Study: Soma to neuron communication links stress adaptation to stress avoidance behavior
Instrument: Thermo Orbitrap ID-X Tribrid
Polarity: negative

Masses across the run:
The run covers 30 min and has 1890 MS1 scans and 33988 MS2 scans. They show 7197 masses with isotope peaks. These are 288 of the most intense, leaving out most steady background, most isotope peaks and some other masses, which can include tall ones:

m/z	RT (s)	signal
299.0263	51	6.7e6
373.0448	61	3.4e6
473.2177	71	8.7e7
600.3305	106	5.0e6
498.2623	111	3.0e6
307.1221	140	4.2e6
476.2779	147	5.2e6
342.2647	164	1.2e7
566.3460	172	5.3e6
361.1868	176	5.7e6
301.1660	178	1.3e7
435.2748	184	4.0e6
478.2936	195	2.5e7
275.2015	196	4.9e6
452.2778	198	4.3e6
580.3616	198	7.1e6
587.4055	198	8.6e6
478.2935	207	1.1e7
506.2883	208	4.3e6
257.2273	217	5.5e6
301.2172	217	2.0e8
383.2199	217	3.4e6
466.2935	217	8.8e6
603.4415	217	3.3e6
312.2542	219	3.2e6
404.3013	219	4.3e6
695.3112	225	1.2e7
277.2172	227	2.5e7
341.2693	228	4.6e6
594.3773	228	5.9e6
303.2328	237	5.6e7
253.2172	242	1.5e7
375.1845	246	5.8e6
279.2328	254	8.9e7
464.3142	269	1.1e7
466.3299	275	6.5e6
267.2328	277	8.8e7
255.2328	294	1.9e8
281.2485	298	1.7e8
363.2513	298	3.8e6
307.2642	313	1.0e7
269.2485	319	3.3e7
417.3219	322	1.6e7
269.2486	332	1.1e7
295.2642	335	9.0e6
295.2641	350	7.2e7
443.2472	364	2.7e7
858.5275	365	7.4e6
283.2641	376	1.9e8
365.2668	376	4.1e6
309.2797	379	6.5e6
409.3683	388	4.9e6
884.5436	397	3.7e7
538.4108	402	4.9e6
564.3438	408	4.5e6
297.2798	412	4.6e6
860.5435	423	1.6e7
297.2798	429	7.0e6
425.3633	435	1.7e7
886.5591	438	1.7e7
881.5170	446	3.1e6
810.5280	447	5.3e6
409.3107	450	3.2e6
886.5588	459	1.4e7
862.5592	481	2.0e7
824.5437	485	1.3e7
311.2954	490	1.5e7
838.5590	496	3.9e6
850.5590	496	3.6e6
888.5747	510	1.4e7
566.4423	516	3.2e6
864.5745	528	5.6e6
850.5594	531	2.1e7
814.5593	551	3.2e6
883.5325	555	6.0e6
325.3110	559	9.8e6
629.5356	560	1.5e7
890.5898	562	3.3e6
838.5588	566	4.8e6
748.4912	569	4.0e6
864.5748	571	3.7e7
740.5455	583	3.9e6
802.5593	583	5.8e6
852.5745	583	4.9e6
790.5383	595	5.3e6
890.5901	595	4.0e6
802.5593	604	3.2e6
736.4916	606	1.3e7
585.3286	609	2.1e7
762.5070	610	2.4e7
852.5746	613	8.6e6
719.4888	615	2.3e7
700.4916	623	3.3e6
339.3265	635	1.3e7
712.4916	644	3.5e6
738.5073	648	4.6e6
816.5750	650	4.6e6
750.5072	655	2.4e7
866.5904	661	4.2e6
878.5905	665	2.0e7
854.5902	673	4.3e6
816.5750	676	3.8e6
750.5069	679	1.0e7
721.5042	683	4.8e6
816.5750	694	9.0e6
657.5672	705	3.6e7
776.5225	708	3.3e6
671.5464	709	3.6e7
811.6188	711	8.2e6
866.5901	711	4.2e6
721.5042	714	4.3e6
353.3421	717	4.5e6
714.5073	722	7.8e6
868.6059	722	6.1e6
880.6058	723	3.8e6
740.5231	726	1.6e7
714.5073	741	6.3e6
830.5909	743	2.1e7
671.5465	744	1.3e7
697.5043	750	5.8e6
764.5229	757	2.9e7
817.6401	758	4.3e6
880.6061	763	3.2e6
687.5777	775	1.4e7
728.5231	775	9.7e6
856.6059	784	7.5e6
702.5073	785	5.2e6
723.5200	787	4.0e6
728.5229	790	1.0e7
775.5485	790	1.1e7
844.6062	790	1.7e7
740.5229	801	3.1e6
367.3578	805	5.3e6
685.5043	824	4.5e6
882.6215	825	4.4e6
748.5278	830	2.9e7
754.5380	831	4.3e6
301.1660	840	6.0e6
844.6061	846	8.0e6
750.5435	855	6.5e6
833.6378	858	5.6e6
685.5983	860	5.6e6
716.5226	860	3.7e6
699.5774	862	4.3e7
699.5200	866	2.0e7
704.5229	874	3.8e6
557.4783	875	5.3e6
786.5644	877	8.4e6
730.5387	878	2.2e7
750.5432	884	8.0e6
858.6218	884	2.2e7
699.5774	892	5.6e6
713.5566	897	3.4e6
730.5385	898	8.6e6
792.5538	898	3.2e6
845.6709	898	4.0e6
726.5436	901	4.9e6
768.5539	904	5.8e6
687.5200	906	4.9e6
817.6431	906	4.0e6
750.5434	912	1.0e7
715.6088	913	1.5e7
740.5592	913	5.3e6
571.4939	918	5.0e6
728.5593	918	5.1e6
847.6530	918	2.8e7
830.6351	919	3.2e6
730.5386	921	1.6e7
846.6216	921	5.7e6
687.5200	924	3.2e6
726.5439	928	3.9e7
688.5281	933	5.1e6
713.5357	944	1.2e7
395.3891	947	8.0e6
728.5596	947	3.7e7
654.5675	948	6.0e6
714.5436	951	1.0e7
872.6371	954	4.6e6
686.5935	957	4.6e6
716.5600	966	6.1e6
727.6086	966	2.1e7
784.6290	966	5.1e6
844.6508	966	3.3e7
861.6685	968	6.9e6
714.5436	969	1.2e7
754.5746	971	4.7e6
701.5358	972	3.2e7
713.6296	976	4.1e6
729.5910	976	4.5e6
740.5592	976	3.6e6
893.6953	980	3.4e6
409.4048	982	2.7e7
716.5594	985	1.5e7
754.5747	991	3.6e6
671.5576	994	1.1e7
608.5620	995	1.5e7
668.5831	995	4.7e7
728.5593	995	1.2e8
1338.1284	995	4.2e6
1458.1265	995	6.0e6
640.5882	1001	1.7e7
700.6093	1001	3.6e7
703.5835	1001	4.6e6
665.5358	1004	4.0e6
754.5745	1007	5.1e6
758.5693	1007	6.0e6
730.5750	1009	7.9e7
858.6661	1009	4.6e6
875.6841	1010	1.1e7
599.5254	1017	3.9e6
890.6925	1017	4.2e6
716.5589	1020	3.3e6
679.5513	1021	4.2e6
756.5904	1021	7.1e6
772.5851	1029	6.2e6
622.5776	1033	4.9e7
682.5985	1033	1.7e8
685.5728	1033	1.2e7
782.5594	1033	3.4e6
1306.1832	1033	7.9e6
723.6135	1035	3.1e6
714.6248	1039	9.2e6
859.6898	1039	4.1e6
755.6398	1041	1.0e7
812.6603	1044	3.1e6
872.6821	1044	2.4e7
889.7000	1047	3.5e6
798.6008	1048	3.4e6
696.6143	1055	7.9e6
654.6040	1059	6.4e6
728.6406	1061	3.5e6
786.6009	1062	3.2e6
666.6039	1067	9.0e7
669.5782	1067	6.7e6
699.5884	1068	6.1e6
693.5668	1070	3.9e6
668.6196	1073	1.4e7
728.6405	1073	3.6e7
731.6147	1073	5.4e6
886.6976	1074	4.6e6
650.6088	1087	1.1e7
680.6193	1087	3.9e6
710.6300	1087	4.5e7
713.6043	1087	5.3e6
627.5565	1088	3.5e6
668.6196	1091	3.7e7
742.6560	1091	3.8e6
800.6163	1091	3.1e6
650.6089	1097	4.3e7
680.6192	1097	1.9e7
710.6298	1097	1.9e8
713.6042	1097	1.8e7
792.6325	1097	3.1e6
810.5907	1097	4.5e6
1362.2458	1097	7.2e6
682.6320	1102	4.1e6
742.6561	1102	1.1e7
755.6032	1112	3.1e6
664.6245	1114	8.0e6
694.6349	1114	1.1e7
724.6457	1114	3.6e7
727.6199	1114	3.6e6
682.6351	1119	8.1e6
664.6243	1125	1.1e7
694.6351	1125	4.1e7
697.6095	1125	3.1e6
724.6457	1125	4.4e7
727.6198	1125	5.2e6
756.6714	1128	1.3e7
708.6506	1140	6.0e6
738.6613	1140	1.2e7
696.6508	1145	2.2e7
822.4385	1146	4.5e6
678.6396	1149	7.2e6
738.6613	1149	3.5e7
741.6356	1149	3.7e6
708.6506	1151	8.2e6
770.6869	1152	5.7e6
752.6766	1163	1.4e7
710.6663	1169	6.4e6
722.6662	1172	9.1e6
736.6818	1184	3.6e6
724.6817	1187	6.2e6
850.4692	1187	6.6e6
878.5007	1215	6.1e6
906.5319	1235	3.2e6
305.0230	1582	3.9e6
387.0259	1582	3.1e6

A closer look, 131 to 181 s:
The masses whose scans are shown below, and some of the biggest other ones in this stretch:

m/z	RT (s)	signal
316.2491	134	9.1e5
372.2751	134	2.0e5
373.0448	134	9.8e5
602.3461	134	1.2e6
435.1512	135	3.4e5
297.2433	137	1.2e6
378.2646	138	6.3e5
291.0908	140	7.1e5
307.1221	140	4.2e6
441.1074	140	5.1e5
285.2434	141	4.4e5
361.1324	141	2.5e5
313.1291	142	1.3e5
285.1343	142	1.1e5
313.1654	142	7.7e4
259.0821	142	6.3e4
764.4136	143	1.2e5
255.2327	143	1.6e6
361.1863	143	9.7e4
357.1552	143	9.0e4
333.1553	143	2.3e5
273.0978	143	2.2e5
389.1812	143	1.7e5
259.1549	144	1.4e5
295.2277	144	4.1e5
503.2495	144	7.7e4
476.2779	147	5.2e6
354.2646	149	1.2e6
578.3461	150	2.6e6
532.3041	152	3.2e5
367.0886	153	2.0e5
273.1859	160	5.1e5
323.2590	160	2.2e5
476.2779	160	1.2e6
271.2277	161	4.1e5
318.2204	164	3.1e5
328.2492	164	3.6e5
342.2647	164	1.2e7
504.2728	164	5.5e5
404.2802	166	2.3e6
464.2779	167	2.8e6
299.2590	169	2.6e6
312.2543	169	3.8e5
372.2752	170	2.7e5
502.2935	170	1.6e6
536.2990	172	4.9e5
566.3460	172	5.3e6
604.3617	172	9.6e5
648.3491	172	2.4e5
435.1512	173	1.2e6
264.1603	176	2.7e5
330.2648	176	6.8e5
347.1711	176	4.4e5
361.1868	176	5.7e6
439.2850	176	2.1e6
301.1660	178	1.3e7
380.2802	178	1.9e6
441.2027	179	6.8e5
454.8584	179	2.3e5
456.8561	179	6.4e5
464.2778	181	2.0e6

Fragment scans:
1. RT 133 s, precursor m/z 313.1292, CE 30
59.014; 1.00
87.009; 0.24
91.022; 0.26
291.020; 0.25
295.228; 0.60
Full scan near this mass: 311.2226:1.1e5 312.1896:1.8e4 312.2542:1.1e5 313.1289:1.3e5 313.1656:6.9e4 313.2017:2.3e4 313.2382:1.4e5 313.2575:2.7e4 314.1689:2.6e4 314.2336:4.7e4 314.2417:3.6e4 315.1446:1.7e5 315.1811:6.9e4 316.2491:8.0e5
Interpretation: Tentative composition C15H21O7-. This scan alone may not settle the call. (p = 0.89) The spectrum may be mixed.
Peak assignments:
87.009 C3H3O3-
59.014 C2H3O2-

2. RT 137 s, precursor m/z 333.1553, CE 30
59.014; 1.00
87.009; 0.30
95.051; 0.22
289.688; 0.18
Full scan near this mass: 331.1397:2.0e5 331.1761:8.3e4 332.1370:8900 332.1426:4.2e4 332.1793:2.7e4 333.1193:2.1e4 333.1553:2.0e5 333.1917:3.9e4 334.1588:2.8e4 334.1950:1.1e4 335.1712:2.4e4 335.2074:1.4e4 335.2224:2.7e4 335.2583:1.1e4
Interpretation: Tentative composition C15H25O8-. (p = 0.70).
Peak assignments:
95.051 C6H7O-
87.009 C3H3O3-
59.014 C2H3O2-

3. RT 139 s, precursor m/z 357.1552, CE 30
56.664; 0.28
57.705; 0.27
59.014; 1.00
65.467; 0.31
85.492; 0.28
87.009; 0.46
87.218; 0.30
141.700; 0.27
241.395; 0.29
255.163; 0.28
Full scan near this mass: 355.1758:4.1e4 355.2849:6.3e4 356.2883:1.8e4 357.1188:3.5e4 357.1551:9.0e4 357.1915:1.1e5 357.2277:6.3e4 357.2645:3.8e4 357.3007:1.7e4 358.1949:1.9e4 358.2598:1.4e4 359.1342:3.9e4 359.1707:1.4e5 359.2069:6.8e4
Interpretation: Tentative composition C17H25O8-. Some main peaks are unassigned, so the spectrum may be mixed. The spectrum may be mixed.

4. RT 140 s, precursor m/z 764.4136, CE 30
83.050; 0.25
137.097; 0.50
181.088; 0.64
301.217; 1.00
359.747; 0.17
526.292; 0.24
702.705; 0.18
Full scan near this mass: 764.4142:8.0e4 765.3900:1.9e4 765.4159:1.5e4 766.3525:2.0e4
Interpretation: Not annotated.

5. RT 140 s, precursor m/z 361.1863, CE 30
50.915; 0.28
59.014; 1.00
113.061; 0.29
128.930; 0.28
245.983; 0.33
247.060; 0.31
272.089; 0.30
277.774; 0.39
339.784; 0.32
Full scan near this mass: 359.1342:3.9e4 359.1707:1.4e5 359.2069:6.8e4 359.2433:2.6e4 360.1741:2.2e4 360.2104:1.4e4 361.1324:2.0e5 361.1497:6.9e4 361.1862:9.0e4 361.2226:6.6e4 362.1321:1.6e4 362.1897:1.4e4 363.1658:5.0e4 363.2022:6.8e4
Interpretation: Tentative composition C17H29O8-. The spectrum may be mixed.

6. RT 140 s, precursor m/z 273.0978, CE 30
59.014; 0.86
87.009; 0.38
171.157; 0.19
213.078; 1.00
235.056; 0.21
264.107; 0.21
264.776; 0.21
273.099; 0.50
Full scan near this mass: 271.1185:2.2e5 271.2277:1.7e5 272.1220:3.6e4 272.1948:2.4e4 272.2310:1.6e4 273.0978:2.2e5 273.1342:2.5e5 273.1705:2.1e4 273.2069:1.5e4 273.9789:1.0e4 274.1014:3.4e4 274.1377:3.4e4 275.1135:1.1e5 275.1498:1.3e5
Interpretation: The ion is C12H17O7-. This scan alone may not settle the call. The spectrum may be mixed.

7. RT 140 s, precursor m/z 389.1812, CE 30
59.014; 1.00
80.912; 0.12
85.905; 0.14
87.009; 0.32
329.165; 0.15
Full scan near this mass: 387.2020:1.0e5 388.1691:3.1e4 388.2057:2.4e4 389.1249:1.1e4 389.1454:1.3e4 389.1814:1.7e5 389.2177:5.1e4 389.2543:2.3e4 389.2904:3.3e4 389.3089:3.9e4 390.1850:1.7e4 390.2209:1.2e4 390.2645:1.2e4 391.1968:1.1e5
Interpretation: The ion is C18H29O9-. (p = 0.90).
Peak assignments:
87.009 C3H3O3-
59.014 C2H3O2-

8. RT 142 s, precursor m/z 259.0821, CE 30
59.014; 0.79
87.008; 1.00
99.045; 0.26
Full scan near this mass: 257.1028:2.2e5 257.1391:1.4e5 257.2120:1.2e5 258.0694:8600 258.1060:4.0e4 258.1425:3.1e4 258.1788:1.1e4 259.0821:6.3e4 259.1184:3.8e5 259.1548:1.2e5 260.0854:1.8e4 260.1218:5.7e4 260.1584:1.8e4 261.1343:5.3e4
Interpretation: The ion is C11H15O7-. (p = 0.99).
Peak assignments:
99.045 C5H7O2-
87.008 C3H3O3-
59.014 C2H3O2-

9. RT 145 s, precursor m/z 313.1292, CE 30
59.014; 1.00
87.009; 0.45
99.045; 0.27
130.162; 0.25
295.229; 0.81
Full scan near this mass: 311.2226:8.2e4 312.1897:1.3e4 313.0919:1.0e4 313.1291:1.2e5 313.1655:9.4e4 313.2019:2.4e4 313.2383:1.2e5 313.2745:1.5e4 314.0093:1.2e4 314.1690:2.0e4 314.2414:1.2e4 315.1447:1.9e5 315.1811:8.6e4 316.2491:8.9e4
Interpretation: Tentative composition C15H21O7-. This scan alone may not settle the call. (p = 0.80) The spectrum may be mixed.
Peak assignments:
99.045 C5H7O2-
87.009 C3H3O3-
59.014 C2H3O2-

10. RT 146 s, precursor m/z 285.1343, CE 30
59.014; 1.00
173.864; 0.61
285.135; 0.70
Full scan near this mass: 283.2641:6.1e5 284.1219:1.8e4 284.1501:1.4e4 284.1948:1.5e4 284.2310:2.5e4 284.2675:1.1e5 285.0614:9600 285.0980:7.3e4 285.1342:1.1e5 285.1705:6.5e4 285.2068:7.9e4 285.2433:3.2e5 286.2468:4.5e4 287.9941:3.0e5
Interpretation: The ion is C14H21O6-. This scan alone may not settle the call. (p = 0.96) The spectrum may be mixed.
Peak assignments:
285.135 C14H21O6- precursor
59.014 C2H3O2-

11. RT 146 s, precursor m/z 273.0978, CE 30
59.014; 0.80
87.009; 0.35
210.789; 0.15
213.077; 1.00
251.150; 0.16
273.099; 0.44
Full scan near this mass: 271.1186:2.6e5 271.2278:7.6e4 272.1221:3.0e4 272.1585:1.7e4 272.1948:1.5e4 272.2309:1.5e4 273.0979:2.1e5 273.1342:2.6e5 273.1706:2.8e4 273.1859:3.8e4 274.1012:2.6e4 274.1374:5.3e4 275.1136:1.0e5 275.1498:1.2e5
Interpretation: The ion is C12H17O7-. (p = 0.99).
Peak assignments:
273.099 C12H17O7- precursor
213.077 C10H13O5-
87.009 C3H3O3-
59.014 C2H3O2-

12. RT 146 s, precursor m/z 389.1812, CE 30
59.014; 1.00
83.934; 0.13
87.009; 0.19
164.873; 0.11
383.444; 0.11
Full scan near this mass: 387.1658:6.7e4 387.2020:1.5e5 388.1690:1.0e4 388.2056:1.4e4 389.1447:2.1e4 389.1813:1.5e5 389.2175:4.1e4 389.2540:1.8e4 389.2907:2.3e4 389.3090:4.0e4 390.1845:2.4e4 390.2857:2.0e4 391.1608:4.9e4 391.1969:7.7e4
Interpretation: The ion is C18H29O9-. (p = 0.96).
Peak assignments:
87.009 C3H3O3-
59.014 C2H3O2-

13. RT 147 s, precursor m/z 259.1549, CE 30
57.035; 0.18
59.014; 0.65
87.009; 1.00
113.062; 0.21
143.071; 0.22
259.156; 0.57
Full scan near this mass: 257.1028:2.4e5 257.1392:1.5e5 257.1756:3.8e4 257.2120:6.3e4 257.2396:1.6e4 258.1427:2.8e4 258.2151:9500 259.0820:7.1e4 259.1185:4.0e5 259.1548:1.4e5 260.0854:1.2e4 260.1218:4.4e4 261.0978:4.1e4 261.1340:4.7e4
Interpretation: The ion is C13H23O5-. (p = 0.99).
Peak assignments:
259.156 C13H23O5- precursor
143.071 C7H11O3-
113.062 C6H9O2-
87.009 C3H3O3-
59.014 C2H3O2-
57.035 C3H5O-

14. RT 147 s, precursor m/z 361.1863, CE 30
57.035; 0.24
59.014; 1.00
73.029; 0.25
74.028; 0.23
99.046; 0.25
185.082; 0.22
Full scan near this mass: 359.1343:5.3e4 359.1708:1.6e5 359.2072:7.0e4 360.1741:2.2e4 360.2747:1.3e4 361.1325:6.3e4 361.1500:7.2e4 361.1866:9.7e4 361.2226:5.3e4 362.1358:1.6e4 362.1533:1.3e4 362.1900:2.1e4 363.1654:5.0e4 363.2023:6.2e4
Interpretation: The ion is C17H29O8-. (p = 1.00).
Peak assignments:
185.082 C9H13O4-
99.046 C5H7O2-
73.029 C3H5O2-
59.014 C2H3O2-
57.035 C3H5O-

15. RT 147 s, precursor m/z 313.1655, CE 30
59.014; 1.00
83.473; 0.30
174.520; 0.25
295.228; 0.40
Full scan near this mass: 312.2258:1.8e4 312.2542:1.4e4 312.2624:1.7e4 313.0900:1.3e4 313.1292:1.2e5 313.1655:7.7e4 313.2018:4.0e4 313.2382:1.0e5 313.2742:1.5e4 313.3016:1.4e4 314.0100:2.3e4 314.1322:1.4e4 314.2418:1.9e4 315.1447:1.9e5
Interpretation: Tentative composition C16H25O6-. This scan alone may not settle the call. (p = 0.83) The spectrum may be mixed.
Peak assignments:
59.014 C2H3O2-

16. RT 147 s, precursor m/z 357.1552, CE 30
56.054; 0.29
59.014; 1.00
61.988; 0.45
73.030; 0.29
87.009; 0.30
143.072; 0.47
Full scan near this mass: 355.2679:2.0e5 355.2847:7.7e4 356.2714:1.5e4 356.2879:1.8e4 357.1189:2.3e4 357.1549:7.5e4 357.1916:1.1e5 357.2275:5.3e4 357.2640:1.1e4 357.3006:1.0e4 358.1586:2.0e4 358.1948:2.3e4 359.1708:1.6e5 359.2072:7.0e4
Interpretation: The ion is C17H25O8-. (p = 0.98).
Peak assignments:
87.009 C3H3O3-
73.030 C3H5O2-
59.014 C2H3O2-

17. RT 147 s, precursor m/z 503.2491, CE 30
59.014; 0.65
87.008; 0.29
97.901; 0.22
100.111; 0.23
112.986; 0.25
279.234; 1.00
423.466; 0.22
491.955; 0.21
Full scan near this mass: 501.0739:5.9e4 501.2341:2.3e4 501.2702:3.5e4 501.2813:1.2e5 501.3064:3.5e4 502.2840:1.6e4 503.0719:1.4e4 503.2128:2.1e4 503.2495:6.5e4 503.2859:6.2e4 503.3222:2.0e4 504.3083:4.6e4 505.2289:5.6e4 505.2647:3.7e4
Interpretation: Tentative composition C24H39O11-. This ion alone may not settle the call. (p = 0.86) The spectrum may be mixed.
Peak assignments:
279.234 C18H31O2-
87.008 C3H3O3-
59.014 C2H3O2-

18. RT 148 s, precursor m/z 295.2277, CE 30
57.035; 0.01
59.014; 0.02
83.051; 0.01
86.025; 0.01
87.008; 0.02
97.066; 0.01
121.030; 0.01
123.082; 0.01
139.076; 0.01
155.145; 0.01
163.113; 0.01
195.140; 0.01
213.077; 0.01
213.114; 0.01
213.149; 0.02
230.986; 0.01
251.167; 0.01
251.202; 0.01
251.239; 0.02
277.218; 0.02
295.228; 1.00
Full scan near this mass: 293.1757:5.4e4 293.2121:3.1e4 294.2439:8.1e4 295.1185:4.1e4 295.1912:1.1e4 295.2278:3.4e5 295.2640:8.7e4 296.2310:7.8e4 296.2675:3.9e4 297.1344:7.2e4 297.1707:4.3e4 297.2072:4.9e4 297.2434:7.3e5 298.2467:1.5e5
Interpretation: Likely formula C18H32O3 ([M-H]-, ion C18H31O3-). (p = 0.87).
Peak assignments:
295.228 C18H31O3- precursor
251.239 C17H31O-
251.202 C16H27O2-
213.149 C12H21O3-
195.140 C12H19O2-
163.113 C11H15O-
155.145 C10H19O-
139.076 C8H11O2-
123.082 C8H11O-
121.030 C7H5O2-
97.066 C6H9O-
87.008 C3H3O3-
83.051 C5H7O-
59.014 C2H3O2-
57.035 C3H5O-

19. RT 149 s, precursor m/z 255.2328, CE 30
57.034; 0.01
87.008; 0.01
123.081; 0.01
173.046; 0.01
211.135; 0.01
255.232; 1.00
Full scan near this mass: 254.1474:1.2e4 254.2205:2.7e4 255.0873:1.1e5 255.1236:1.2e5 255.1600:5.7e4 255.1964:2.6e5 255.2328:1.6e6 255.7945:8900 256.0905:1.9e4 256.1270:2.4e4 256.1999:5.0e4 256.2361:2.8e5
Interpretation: Tentative composition C16H31O2-. This scan alone may not settle the call.

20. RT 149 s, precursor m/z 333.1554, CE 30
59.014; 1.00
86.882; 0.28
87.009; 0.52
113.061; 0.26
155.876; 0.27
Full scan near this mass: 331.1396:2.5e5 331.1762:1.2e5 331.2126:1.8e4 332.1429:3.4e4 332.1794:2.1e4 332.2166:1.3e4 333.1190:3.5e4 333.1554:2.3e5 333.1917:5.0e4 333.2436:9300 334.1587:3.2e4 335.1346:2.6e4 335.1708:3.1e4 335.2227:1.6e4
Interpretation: Tentative composition C15H25O8-. (p = 0.85).
Peak assignments:
113.061 C6H9O2-
87.009 C3H3O3-
59.014 C2H3O2-

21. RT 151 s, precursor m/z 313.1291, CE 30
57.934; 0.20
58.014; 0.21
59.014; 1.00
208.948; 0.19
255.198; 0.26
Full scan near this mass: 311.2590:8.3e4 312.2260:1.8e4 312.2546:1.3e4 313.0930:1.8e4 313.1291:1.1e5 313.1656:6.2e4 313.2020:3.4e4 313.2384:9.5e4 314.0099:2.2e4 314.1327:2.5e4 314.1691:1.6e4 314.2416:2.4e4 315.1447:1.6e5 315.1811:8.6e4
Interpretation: Tentative composition C15H21O7-. This scan alone may not settle the call. (p = 0.71) The spectrum may be mixed.
Peak assignments:
59.014 C2H3O2-

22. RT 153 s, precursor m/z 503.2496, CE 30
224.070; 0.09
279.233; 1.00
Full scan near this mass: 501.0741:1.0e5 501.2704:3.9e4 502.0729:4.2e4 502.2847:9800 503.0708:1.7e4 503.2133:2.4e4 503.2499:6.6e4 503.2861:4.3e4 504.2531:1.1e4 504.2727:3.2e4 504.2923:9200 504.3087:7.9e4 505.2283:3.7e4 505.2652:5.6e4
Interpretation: Tentative composition C24H39O11-. This ion alone may not settle the call. (p = 0.77) The spectrum may be mixed.
Peak assignments:
279.233 C18H31O2-

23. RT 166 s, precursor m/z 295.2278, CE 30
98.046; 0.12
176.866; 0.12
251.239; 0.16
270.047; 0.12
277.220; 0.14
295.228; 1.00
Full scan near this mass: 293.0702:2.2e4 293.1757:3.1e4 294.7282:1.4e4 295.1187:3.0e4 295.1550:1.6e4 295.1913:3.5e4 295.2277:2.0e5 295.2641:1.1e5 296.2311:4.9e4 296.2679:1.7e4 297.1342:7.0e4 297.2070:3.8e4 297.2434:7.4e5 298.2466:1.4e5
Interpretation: The ion is C18H31O3-. May be an in-source fragment. The spectrum may be mixed.

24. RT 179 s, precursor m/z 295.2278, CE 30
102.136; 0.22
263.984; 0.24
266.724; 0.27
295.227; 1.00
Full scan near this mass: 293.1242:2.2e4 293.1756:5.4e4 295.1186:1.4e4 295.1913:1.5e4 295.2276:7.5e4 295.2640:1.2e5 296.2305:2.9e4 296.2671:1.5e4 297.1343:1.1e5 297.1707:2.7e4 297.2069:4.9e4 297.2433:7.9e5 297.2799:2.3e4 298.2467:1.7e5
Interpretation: Tentative composition C18H31O3-. This scan alone may not settle the call. The spectrum may be mixed.

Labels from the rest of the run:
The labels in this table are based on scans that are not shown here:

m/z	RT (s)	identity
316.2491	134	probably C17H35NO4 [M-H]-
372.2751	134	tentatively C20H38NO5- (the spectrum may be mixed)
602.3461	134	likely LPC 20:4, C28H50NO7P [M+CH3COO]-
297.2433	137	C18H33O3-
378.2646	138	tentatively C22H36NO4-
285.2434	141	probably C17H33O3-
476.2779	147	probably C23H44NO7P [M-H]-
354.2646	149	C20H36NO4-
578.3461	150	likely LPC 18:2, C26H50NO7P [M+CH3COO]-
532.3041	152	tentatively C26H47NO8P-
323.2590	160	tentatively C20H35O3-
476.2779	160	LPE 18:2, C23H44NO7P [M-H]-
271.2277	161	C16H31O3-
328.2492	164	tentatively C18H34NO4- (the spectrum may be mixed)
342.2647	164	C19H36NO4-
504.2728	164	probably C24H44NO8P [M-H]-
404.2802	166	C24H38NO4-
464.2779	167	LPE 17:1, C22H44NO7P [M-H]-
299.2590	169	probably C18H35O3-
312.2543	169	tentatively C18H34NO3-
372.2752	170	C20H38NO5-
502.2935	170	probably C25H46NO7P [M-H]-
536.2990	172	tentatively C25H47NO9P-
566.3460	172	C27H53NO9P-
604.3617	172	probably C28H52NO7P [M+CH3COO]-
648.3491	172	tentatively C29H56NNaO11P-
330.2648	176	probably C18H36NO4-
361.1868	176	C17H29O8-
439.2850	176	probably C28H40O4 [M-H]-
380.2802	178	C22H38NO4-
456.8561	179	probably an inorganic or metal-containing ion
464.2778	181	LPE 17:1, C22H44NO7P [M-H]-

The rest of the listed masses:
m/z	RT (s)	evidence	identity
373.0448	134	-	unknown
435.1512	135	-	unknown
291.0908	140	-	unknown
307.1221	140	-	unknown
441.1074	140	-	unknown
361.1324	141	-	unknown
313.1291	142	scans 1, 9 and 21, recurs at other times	tentatively C15H21O7- (the spectrum may be mixed) (perhaps background, or a peak's tail)
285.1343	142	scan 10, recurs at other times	probably C14H21O6- (the spectrum may be mixed) (perhaps background, or a peak's tail)
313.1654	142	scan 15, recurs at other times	tentatively C16H25O6- (the spectrum may be mixed) (perhaps background, or a peak's tail)
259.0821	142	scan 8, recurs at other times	C11H15O7- (perhaps background, or a peak's tail)
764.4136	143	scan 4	unknown
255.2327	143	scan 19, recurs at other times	tentatively C16H31O2- (perhaps background, or a peak's tail)
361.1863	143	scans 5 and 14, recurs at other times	tentatively C17H29O8- (the spectrum may be mixed) (perhaps background, or a peak's tail)
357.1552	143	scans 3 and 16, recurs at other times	tentatively C17H25O8- (the spectrum may be mixed) (perhaps background, or a peak's tail)
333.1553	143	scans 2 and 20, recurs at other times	tentatively C15H25O8- (perhaps background, or a peak's tail)
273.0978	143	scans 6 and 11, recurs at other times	probably C12H17O7- (the spectrum may be mixed) (perhaps background, or a peak's tail)
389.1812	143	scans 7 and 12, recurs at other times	C18H29O9- (perhaps background, or a peak's tail)
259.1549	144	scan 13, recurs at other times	C13H23O5- (perhaps background, or a peak's tail)
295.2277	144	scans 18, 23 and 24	probably C18H32O3 [M-H]-
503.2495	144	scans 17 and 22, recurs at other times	tentatively C24H39O11- (the spectrum may be mixed) (perhaps background, or a peak's tail)
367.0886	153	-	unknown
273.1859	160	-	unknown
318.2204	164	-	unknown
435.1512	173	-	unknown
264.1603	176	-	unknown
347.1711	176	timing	probably [M+HCOO]- of the molecule that gives 361.1868 (C15H26O6)
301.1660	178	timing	probably [M-H]- of the molecule that gives 361.1868 (C15H26O6)
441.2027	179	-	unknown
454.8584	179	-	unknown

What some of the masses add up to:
- At 176 s, 3 masses probably come from one molecule, C15H26O6: 361.1868 [M+CH3COO]-, 301.1660 [M-H]- and 347.1711 [M+HCOO]-.